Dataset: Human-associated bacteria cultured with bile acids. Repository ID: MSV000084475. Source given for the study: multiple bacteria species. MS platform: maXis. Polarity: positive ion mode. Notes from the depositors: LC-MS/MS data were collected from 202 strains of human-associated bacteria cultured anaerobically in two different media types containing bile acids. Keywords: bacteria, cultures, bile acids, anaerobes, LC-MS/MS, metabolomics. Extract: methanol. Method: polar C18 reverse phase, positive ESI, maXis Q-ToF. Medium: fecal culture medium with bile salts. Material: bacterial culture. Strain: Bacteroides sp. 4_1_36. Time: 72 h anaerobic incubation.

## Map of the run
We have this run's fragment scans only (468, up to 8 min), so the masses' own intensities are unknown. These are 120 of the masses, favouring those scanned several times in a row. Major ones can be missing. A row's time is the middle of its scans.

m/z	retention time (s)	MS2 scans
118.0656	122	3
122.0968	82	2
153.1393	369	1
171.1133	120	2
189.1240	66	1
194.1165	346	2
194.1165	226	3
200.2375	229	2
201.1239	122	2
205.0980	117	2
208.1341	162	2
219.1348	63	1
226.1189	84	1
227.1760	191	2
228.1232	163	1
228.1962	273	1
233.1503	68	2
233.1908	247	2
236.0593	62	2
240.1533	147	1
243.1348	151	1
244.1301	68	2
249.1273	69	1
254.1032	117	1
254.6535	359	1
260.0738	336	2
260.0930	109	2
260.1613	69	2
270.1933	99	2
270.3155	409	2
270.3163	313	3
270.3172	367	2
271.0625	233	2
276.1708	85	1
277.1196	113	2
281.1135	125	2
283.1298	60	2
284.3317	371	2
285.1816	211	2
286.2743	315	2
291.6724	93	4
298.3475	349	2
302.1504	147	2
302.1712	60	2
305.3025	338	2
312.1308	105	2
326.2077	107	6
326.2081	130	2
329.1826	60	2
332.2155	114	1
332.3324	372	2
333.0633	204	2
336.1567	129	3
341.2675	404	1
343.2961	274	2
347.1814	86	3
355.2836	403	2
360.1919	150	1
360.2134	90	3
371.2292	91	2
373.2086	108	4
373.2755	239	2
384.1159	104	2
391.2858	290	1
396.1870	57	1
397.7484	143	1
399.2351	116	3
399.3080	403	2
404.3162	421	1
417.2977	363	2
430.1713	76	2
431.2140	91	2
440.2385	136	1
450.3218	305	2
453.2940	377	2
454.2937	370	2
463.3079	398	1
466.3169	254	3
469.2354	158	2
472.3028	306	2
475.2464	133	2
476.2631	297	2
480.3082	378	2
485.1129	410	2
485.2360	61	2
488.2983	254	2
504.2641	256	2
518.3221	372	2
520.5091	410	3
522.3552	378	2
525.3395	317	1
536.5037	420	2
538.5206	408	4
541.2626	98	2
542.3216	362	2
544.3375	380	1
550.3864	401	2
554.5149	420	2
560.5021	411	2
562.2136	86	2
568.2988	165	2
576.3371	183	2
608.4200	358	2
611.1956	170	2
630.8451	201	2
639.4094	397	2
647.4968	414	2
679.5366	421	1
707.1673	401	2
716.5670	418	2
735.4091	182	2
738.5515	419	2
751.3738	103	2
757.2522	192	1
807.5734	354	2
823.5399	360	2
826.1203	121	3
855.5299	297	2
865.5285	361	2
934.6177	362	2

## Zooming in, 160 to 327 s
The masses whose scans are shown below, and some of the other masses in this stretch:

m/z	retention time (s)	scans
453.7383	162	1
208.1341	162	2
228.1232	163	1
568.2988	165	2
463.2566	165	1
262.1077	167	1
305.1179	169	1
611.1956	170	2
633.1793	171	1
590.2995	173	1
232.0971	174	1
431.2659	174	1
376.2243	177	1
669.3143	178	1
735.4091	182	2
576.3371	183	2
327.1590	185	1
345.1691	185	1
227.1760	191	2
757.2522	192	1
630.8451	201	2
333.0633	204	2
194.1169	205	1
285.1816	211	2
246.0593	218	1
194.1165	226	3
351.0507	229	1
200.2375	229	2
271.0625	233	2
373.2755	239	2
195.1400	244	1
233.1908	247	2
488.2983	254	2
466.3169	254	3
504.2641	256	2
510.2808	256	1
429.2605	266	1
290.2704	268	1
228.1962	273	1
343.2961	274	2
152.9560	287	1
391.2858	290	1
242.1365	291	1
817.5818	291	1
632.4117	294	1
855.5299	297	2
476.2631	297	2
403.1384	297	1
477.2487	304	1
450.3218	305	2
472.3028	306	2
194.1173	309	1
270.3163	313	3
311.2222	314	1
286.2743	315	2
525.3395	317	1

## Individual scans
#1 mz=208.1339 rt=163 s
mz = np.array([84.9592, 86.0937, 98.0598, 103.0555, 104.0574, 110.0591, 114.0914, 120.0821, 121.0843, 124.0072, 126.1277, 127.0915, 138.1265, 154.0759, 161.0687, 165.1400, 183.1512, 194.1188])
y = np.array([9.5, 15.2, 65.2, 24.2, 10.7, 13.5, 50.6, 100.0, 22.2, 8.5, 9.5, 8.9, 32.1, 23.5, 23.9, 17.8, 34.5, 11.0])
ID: Ion formula C12H18NO2+; adduct and structure open.
Peaks: 194.1188 C11H16NO2+ (CH2 lost); 126.1277 C8H16N+ (C4H2O2 lost); 120.0821 C8H10N+ (C4H8O2 lost); 114.0914 C6H12NO+ (C6H6O lost); 110.0591 C6H8NO+ (C6H10O lost); 103.0555 C8H7+; 98.0598 C5H8NO+

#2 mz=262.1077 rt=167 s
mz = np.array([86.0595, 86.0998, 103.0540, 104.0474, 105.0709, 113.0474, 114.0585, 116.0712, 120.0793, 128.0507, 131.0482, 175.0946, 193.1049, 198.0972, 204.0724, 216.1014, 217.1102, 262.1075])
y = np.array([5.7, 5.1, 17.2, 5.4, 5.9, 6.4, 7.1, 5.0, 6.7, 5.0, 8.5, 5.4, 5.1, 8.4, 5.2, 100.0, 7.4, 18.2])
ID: Likely formula C14H15NO4 ([M+H]+, ion C14H16NO4+).
Possible structures for C14H15NO4 [M+H]+ (probability): 2-(2,6-dioxopiperidin-1-yl)-3-phenylpropanoic acid, O=C(O)C(Cc1ccccc1)N1C(=O)CCCC1=O (9%); 2-[(2,5-dioxocyclopentyl)amino]-3-phenylpropanoic acid, O=C(O)C(Cc1ccccc1)NC1C(=O)CCC1=O (6%); CC1CC(=O)N(C(Cc2ccccc2)C(=O)O)C1=O (6%); none of these (79%)
Peaks: 262.1075 C14H16NO4+ (precursor); 216.1014 C13H14NO2+ (CH2O2 lost); 128.0507 C9H6N+; 116.0712 C5H10NO2+; 105.0709 C8H9+; 103.0540 C8H7+; 86.0595 C4H8NO+

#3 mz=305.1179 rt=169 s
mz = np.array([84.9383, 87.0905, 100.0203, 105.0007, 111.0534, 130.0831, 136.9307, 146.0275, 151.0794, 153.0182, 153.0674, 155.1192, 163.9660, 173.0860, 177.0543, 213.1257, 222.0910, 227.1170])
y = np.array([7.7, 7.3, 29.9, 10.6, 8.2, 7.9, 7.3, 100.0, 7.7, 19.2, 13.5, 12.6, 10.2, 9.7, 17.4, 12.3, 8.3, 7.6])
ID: Best ion formula, uncertain: C12H21N2O5S+. Likely class: Carboxylic acids and derivatives.
Peaks: 177.0543 C10H9O3+; 163.9660 C3H2NO5S+; 153.0182 C7H5O4+; 151.0794 C6H15O2S+; 146.0275 C5H8NO2S+; 105.0007 C3H5O2S+

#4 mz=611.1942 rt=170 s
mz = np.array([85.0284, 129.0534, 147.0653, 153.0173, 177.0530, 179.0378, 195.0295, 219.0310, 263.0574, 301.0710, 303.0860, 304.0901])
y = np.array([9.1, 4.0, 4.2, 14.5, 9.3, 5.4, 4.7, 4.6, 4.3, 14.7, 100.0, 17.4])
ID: Tentatively Hesperidin, COc1ccc(C2CC(=O)c3c(O)cc(OC4OC(COC5OC(C)C(O)C(O)C5O)C(O)C(O)C4O)cc3O2)cc1O or a related isomer (C28H34O15, [M+H]+). Likely class: Flavonoids.
Peaks: 303.0860 C16H15O6+; 301.0710 C16H13O6+; 195.0295 C9H7O5+; 147.0653 C6H11O4+; 85.0284 C4H5O2+

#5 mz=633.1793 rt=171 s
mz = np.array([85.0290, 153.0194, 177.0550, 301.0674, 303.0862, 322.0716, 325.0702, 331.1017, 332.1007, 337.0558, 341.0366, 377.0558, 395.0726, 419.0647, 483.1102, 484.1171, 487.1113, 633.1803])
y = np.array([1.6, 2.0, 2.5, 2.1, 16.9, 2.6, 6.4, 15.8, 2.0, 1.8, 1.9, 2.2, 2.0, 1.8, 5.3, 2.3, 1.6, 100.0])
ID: Elutes with scan 4, and the two masses fit one molecule, C28H34O15, as [M+H]+ there and [M+Na]+ here. Likely Hesperidin, COc1ccc(C2CC(=O)c3c(O)cc(OC4OC(COC5OC(C)C(O)C(O)C5O)C(O)C(O)C4O)cc3O2)cc1O or a close isomer (C28H34O15, [M+Na]+). Likely class: Flavonoids.
Possible structures for C28H34O15 [M+Na]+ (probability): Hesperidin, COc1ccc(C2CC(=O)c3c(O)cc(OC4OC(COC5OC(C)C(O)C(O)C5O)C(O)C(O)C4O)cc3O2)cc1O (29%); Neohesperidin, COc1ccc(C2CC(=O)c3c(O)cc(OC4OC(CO)C(O)C(O)C4OC4OC(C)C(O)C(O)C4O)cc3O2)cc1O (10%); COc1cc(C2CC(=O)c3c(O)cc(OC4OC(CO)C(O)C(O)C4OC4OC(C)C(O)C(O)C4O)cc3O2)ccc1O (4%); none of these (57%)
Peaks: 633.1803 C28H34NaO15+ (precursor); 487.1113 C20H23O14+; 484.1171 C19H25NaO13+•; 483.1102 C19H24NaO13+; 395.0726 C19H16NaO8+; 332.1007 C19H17NaO4+•; 301.0674 C14H14NaO6+; 177.0550 C10H9O3+; 153.0194 C7H5O4+; 85.0290 C4H5O2+

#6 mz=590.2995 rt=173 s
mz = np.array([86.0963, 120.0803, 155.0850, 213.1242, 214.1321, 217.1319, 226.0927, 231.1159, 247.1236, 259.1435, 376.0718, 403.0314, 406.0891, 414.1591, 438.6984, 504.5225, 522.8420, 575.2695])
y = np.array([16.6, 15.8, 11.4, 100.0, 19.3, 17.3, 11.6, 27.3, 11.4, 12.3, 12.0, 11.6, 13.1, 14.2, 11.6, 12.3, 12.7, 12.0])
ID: Likely formula C29H43N5O6S ([M+H]+, ion C29H44N5O6S+). Likely class: Polypeptides. This scan alone may not settle the call.
Possible structures for C29H43N5O6S [M+H]+ (probability): CSCCC(NC(=O)C(N)C(C)C)C(=O)NC(Cc1ccccc1)C(=O)N1CCCC1C(=O)N1CCCC1C(=O)O (in silico) (16%); none of these (84%)
Peaks: 414.1591 C20H24N5O3S+; 376.0718 C15H14N5O5S+; 259.1435 C15H19N2O2+; 226.0927 C8H12N5O3+; 213.1242 C10H17N2O3+; 155.0850 C12H11+; 120.0803 C8H10N+; 86.0963 C5H12N+

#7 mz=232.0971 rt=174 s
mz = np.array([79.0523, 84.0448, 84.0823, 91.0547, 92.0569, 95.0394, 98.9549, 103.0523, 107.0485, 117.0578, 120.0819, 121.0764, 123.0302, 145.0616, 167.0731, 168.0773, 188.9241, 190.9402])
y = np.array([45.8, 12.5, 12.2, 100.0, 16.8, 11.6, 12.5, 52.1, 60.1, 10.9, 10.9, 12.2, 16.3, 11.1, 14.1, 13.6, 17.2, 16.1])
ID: Likely formula C13H13NO3 ([M+H]+, ion C13H14NO3+).

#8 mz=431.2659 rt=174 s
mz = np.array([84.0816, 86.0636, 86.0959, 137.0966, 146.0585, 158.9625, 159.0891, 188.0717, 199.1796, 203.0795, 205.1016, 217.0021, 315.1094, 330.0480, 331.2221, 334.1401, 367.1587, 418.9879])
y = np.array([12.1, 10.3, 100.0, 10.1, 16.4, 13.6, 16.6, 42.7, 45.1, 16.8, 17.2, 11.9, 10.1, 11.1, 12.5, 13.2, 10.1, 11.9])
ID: Best ion formula, uncertain: C23H35N4O4+.
Peaks: 205.1016 C16H13+; 199.1796 C11H23N2O+; 188.0717 C11H10NO2+; 137.0966 C9H13O+; 86.0959 C5H12N+; 84.0816 C5H10N+

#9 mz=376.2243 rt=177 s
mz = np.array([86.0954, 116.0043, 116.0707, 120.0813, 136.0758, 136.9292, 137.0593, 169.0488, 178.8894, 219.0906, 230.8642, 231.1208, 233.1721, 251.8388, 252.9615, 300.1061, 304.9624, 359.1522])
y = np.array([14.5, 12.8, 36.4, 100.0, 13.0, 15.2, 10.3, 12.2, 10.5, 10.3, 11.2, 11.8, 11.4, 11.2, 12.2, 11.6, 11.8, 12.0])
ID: Likely formula C20H29N3O4 ([M+H]+, ion C20H30N3O4+).
Possible structures for C20H29N3O4 [M+H]+ (probability): Leu-Phe-Pro, CC(C)CC(N)C(=O)NC(Cc1ccccc1)C(=O)N1CCCC1C(=O)O (22%); Phe-Ile-Pro, CCC(C)C(NC(=O)C(N)Cc1ccccc1)C(=O)N1CCCC1C(=O)O (13%); Ile-Phe-Pro, CCC(C)C(N)C(=O)NC(Cc1ccccc1)C(=O)N1CCCC1C(=O)O (12%); Phe-Leu-Pro, CC(C)CC(NC(=O)C(N)Cc1ccccc1)C(=O)N1CCCC1C(=O)O (9%); none of these (44%)
Peaks: 219.0906 C12H13NO3+•; 137.0593 C8H9O2+; 136.0758 C8H10NO+; 120.0813 C8H10N+; 116.0707 C5H10NO2+

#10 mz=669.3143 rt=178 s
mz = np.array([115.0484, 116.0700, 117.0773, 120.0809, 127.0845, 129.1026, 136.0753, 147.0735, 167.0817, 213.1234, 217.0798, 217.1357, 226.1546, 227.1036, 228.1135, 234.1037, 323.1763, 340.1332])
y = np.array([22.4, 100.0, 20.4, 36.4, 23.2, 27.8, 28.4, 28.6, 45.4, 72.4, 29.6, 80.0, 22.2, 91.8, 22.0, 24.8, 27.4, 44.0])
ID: Low-mass fragments fit 120.0809 C8H10N+, 116.0700 C5H10NO2+. Possible markers: 120.0809 (phenylalanine immonium).

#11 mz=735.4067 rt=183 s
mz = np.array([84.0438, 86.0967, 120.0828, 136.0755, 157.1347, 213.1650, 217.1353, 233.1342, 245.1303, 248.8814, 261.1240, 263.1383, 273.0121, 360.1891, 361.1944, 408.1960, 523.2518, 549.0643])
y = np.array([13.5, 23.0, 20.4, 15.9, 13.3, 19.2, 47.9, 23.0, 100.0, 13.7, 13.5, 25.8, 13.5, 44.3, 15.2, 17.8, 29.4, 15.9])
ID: Likely formula C39H54N6O8 ([M+H]+, ion C39H55N6O8+). This scan alone may not settle the call.
Possible structures for C39H54N6O8 [M+H]+ (probability): CC(C)CC(N)C(=O)NC(C(=O)NC(Cc1ccc(O)cc1)C(=O)N1CCCC1C(=O)NC(Cc1ccccc1)C(=O)N1CCCC1C(=O)O)C(C)C (27%); none of these (73%)
Peaks: 523.2518 C23H35N6O8+; 408.1960 C28H26NO2+; 360.1891 C14H26N5O6+; 273.0121 C7H5N4O8+; 263.1383 C14H19N2O3+; 261.1240 C14H17N2O3+; 245.1303 C14H17N2O2+; 233.1342 C18H17+; 217.1353 C13H17N2O+; 213.1650 C16H21+; 157.1347 C8H17N2O+; 136.0755 C8H10NO+; 86.0967 C5H12N+; 84.0438 C4H6NO+

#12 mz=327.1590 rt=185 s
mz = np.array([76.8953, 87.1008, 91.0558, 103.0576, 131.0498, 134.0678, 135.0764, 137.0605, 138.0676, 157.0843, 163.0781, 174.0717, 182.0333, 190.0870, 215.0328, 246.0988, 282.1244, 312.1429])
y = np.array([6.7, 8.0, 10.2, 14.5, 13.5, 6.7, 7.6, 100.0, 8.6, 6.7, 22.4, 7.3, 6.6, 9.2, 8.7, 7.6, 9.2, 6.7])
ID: Ion formula C20H23O4+; adduct and structure open.
Possible structures for C20H26O6 [M+H-2H2O]+ (probability): Secoisolariciresinol, COc1cc(CC(CO)C(CO)Cc2ccc(O)c(OC)c2)ccc1O (26%); none of these (74%)
Peaks: 215.0328 C12H7O4+; 137.0605 C8H9O2+; 131.0498 C9H7O+

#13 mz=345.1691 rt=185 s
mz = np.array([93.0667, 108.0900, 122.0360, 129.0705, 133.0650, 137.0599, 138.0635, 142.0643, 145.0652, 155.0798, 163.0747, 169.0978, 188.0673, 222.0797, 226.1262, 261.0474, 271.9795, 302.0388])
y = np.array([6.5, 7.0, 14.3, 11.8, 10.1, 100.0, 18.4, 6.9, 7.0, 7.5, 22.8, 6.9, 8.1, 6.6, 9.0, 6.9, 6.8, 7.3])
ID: Likely formula C20H24O5 ([M+H]+, ion C20H25O5+).
Possible structures (probability): 3,4-Divanillyltetrahydrofuran, COc1cc(CC2COCC2Cc2ccc(O)c(OC)c2)ccc1O as [M+H]+ (7%); Secoisolariciresinol, COc1cc(CC(CO)C(CO)Cc2ccc(O)c(OC)c2)ccc1O as [M+H-H2O]+ (4%); none of these (89%)
Peaks: 163.0747 C10H11O2+; 145.0652 C10H9O+; 137.0599 C8H9O2+; 133.0650 C9H9O+; 129.0705 C10H9+; 122.0360 C7H6O2+•

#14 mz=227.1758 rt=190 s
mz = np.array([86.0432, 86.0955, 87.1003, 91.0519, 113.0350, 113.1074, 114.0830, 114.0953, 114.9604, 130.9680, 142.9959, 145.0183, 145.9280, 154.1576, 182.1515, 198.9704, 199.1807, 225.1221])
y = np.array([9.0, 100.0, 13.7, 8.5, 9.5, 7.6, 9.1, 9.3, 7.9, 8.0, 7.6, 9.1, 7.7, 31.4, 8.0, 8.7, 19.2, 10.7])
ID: Ion formula C12H23N2O2+; adduct and structure open. Likely class: Carboxylic acids and derivatives.
Possible structures (probability): Leucylleucine, CC(C)CC(N)C(=O)NC(CC(C)C)C(=O)O as [M+H-H2O]+ (26%); Cyclo-(Leu-Ile), CCC(C)C1N=C(O)C(CC(C)C)N=C1O as [M+H]+ (5%); Cyclo(L-leucyl-leucyl), CC(C)CC1NC(=O)C(CC(C)C)NC1=O as [M+H]+ (5%); none of these (64%)
Peaks: 199.1807 C11H23N2O+ (CO lost); 113.1074 C6H13N2+; 113.0350 C4H5N2O2+; 86.0955 C5H12N+

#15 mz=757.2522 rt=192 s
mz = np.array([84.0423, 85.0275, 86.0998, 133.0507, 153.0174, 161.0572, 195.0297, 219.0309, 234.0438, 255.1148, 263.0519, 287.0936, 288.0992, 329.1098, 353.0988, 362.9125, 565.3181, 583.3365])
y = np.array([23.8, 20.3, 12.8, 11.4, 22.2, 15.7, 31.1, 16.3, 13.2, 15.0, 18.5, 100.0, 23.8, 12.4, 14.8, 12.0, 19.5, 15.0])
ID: Best ion formula, uncertain: C34H45O19+.

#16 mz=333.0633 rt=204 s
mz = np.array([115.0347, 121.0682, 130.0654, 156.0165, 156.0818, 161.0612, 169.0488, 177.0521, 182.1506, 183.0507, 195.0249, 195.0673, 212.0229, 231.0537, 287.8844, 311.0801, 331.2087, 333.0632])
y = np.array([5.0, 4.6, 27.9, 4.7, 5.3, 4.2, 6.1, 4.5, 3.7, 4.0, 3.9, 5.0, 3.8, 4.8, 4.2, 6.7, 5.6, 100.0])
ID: Likely Sulfadimethoxine, COc1cc(NS(=O)(=O)c2ccc(N)cc2)nc(OC)n1 or a close isomer (C12H14N4O4S, [M+Na]+). This ion alone may not settle the call.
Peaks: 333.0632 C12H14N4NaO4S+ (precursor); 177.0521 C8H10NaO3+; 156.0818 C11H10N+; 130.0654 C9H8N+

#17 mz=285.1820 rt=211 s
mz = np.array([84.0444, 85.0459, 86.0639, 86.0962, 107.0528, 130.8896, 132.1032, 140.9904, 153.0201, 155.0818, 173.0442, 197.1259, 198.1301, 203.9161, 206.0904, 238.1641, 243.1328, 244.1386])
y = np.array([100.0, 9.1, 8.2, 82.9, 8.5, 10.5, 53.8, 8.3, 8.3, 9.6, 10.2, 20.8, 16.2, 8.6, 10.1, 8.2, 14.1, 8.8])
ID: Best ion formula, uncertain: C14H25N2O4+. Likely class: Carboxylic acids and derivatives.
Peaks: 243.1328 C11H19N2O4+ (C3H6 lost); 155.0818 C7H11N2O2+; 132.1032 C6H14NO2+; 86.0962 C5H12N+; 84.0444 C4H6NO+

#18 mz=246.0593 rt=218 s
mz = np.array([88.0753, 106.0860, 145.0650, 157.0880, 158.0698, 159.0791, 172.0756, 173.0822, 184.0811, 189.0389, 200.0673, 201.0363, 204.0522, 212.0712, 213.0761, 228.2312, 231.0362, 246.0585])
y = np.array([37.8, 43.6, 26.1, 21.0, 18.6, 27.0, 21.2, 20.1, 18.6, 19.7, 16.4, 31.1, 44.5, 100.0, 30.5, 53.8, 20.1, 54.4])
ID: Best ion formula, uncertain: C13H12NO2S+. This scan alone may not settle the call.

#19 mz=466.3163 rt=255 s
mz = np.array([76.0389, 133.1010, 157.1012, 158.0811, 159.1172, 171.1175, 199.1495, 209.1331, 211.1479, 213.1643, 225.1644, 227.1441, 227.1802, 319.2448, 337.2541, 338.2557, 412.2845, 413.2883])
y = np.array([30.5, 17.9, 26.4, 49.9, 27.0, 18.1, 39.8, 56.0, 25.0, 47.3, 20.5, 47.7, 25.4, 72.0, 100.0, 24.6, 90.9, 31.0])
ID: [M+H]+, C26H43NO6, CC(CCC(O)=NCC(=O)O)C1CCC2C3C(O)CC4CC(O)CCC4(C)C3CC(O)C12C, glycocholic acid [level 2].
Peaks: 412.2845 C26H38NO3+ (3 H2O lost); 337.2541 C24H33O+; 227.1802 C17H23+; 227.1441 C16H19O+; 225.1644 C17H21+; 213.1643 C16H21+; 211.1479 C16H19+; 209.1331 C16H17+; 199.1495 C15H19+; 171.1175 C13H15+; 159.1172 C12H15+; 158.0811 C7H12NO3+ (piece *C(C)CCC(O)=NCC(=O)O); 157.1012 C12H13+; 133.1010 C10H13+

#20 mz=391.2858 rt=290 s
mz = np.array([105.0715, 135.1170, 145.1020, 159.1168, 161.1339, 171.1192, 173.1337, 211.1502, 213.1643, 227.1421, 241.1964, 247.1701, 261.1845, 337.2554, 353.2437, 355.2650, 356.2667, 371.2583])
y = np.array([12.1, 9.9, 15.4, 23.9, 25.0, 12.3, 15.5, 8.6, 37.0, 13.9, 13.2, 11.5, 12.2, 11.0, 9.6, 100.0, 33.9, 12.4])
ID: Likely formula C24H40O5 ([M+H-H2O]+, ion C24H39O4+). Likely class: Steroids and steroid derivatives.
Possible structures (probability): 3alpha,12alpha-Dihydroxy-5beta-chol-8-en-24-oic Acid, CC(CCC(=O)O)C1CCC2C3=C(CC(O)C21C)C1(C)CCC(O)CC1CC3 as [M+H]+ (16%); cholic acid, CC(CCC(=O)O)C1CCC2C3C(O)CC4CC(O)CCC4(C)C3CC(O)C12C as [M+H-H2O]+ (10%); avicholic acid, CC(CCC(=O)O)C1C(O)CC2C3C(O)CC4CC(O)CCC4(C)C3CCC21C as [M+H-H2O]+ (3%); none of these (71%)
Peaks: 355.2650 C24H35O2+ (2 H2O lost); 337.2554 C24H33O+ (3 H2O lost); 261.1845 C17H25O2+; 247.1701 C16H23O2+; 241.1964 C18H25+; 213.1643 C16H21+; 173.1337 C13H17+; 159.1168 C12H15+; 145.1020 C11H13+; 135.1170 C10H15+

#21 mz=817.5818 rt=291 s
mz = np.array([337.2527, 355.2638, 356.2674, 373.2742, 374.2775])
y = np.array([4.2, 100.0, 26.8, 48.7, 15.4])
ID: Comes out with scan 20, and together they fit one molecule, C24H40O5, as [M+H-H2O]+ there and [2M+H]+ here. That would make the ion C48H81O10+.
Peaks: 373.2742 C24H37O3+; 355.2638 C24H35O2+; 337.2527 C24H33O+

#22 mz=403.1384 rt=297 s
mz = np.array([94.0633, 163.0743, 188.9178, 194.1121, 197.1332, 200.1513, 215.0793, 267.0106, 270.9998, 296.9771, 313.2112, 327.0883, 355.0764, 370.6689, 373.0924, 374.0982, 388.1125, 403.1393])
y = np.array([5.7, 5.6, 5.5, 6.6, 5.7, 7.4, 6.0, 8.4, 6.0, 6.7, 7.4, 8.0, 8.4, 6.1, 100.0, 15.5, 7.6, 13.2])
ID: Likely formula C21H22O8 ([M+H]+, ion C21H23O8+). Likely class: Flavonoids.
Possible structures for C21H22O8 [M+H]+ (probability): COc1ccc(OC)c(-c2cc(=O)c3c(OC)c(OC)c(OC)c(OC)c3o2)c1 (7%); Hexamethylquercetagetin, COc1ccc(-c2oc3cc(OC)c(OC)c(OC)c3c(=O)c2OC)cc1OC (5%); Nobiletin, COc1ccc(-c2cc(=O)c3c(OC)c(OC)c(OC)c(OC)c3o2)cc1OC (3%); none of these (85%)
Peaks: 403.1393 C21H23O8+ (precursor); 373.0924 C19H17O8+ (C2H6 lost); 327.0883 C18H15O6+ (C3H8O2 lost); 197.1332 C15H17+

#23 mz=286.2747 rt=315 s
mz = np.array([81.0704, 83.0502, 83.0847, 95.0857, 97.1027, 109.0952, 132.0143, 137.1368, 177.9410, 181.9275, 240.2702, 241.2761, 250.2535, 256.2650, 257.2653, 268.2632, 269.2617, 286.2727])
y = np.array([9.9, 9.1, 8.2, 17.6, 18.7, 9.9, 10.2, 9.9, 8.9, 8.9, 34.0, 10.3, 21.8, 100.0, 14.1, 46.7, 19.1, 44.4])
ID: Ion formula C17H36NO2+; adduct and structure open.
Peaks: 286.2727 C17H36NO2+ (precursor); 268.2632 C17H34NO+ (H2O lost); 256.2650 C16H34NO+ (CH2O lost); 250.2535 C17H32N+ (2 H2O lost); 240.2702 C16H34N+ (CH2O2 lost); 95.0857 C7H11+; 83.0847 C6H11+; 83.0502 C5H7O+; 81.0704 C6H9+

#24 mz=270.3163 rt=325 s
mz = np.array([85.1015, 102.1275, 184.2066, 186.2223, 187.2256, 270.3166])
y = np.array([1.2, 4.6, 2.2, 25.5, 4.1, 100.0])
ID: Ion formula C18H40N+; adduct and structure open. Likely class: Organonitrogen compounds.
Peaks: 270.3166 C18H40N+ (precursor); 186.2223 C12H28N+ (C6H12 lost); 184.2066 C12H26N+ (C6H14 lost); 102.1275 C6H16N+; 85.1015 C6H13+

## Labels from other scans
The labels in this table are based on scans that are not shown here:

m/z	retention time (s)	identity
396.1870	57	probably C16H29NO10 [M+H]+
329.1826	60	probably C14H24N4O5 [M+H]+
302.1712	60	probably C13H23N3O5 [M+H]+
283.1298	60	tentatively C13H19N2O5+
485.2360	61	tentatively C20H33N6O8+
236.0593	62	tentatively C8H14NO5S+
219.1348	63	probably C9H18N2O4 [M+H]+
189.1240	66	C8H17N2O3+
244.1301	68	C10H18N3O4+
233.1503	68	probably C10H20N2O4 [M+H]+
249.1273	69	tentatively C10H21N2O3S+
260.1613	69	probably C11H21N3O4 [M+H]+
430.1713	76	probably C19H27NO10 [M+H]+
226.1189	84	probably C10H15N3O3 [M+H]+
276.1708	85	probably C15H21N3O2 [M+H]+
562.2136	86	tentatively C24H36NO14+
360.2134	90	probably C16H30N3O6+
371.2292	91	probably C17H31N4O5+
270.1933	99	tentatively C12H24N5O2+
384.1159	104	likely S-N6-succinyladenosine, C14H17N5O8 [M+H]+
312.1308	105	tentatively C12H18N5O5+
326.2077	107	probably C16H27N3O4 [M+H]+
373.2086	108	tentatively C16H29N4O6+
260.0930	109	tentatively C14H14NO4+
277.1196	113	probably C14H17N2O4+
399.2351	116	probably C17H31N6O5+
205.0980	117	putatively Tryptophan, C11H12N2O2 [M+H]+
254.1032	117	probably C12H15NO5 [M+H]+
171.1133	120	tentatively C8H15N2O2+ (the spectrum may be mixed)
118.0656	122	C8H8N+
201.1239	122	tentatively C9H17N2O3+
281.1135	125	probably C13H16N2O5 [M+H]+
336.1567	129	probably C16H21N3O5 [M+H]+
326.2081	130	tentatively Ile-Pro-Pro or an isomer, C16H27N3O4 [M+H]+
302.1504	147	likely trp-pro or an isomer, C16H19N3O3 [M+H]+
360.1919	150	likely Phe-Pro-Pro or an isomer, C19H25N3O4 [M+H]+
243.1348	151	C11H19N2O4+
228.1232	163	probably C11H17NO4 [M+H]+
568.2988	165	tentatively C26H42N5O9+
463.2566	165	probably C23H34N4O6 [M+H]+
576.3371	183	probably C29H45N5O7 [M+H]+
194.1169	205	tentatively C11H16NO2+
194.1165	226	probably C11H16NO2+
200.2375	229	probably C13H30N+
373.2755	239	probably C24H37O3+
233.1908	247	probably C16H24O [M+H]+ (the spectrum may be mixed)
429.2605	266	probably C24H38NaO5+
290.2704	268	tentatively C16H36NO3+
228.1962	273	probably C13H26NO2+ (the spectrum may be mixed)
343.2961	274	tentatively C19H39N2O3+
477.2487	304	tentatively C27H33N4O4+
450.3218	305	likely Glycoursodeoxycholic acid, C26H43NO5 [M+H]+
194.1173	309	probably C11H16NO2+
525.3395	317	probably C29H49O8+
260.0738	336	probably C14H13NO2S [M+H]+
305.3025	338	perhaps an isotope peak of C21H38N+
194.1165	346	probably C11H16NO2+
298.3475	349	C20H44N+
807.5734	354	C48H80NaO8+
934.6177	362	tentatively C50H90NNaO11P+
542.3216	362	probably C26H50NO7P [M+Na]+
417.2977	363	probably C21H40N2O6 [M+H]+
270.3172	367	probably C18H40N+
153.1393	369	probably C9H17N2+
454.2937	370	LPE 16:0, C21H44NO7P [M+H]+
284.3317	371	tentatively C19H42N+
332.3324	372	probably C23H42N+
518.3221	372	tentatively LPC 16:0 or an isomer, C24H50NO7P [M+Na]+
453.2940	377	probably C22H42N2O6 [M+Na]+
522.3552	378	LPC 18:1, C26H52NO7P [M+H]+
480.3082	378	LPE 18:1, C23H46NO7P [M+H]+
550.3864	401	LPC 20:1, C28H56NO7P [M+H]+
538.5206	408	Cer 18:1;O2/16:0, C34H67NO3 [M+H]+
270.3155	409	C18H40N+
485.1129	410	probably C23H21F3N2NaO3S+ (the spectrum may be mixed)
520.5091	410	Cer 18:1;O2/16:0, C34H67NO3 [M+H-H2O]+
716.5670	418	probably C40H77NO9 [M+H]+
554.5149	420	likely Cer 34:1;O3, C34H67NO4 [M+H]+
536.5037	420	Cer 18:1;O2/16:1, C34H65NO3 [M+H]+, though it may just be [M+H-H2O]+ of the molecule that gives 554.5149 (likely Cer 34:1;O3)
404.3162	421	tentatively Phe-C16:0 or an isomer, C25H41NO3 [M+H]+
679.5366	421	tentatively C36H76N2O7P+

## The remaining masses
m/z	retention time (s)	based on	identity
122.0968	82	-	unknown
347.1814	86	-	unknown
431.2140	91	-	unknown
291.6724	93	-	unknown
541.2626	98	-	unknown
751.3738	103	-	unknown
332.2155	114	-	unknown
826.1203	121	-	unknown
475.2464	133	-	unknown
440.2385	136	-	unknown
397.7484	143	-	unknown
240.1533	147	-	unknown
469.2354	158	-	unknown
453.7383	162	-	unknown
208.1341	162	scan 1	C12H18NO2+
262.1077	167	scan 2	probably C14H15NO4 [M+H]+
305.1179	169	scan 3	tentatively C12H21N2O5S+
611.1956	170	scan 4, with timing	probably [M+H]+ of the molecule that gives 633.1793 (likely Hesperidin or an isomer)
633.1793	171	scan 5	likely Hesperidin or an isomer, C28H34O15 [M+Na]+
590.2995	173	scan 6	probably C29H43N5O6S [M+H]+
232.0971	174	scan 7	probably C13H13NO3 [M+H]+
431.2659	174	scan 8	tentatively C23H35N4O4+
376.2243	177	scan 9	probably C20H29N3O4 [M+H]+
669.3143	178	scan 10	unknown
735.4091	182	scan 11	probably C39H54N6O8 [M+H]+
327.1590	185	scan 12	C20H23O4+
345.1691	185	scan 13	probably C20H24O5 [M+H]+
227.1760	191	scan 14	C12H23N2O2+
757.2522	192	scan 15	tentatively C34H45O19+
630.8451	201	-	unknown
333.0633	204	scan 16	likely Sulfadimethoxine or an isomer, C12H14N4O4S [M+Na]+, often an added standard
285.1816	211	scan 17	tentatively C14H25N2O4+
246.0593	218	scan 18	tentatively C13H12NO2S+
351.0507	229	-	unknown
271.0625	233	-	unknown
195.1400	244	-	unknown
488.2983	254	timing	probably [M+Na]+ of the molecule that gives 466.3169 (putatively glycocholic acid)
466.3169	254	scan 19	putatively glycocholic acid, C26H43NO6 [M+H]+
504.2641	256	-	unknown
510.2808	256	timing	probably [M+2Na-H]+ of the molecule that gives 466.3169 (putatively glycocholic acid)
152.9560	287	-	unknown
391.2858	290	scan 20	probably C24H40O5 [M+H-H2O]+
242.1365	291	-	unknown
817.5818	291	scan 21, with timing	probably [2M+H]+ of the molecule that gives 391.2858 (C24H40O5)
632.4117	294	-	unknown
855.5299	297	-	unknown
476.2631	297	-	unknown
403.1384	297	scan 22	probably C21H22O8 [M+H]+
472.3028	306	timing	probably [M+Na]+ of the molecule that gives 450.3218 (likely Glycoursodeoxycholic acid)
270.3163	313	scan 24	C18H40N+
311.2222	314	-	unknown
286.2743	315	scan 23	C17H36NO2+
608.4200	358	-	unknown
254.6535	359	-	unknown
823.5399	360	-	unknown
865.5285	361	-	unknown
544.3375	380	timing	probably [M+Na]+ of the molecule that gives 522.3552 (LPC 18:1)
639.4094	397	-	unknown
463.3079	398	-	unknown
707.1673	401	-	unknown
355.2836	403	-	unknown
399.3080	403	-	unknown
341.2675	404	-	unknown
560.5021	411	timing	probably [M+Na]+ of the molecule that gives 538.5206 (Cer 18:1;O2/16:0)
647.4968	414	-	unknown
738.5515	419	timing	probably [M+Na]+ of the molecule that gives 716.5670 (C40H77NO9)

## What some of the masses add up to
- At 171 s, 2 masses probably come from one molecule, likely Hesperidin or an isomer (C28H34O15): 633.1793 [M+Na]+ and 611.1956 [M+H]+.
- At 254 s, 3 masses probably come from one molecule, putatively glycocholic acid (C26H43NO6): 466.3169 [M+H]+, 488.2983 [M+Na]+ and 510.2808 [M+2Na-H]+.
- At 290 s, 2 masses probably come from one molecule, C24H40O5: 391.2858 [M+H-H2O]+ and 817.5818 [2M+H]+.
- At 305 s, 2 masses probably come from one molecule, likely Glycoursodeoxycholic acid (C26H43NO5): 450.3218 [M+H]+ and 472.3028 [M+Na]+.
- At 378 s, 2 masses probably come from one molecule, LPC 18:1 (C26H52NO7P): 522.3552 [M+H]+ and 544.3375 [M+Na]+.
- At 408 s, 2 masses probably come from one molecule, Cer 18:1;O2/16:0 (C34H67NO3): 538.5206 [M+H]+ and 560.5021 [M+Na]+.
- At 418 s, 2 masses probably come from one molecule, C40H77NO9: 716.5670 [M+H]+ and 738.5515 [M+Na]+.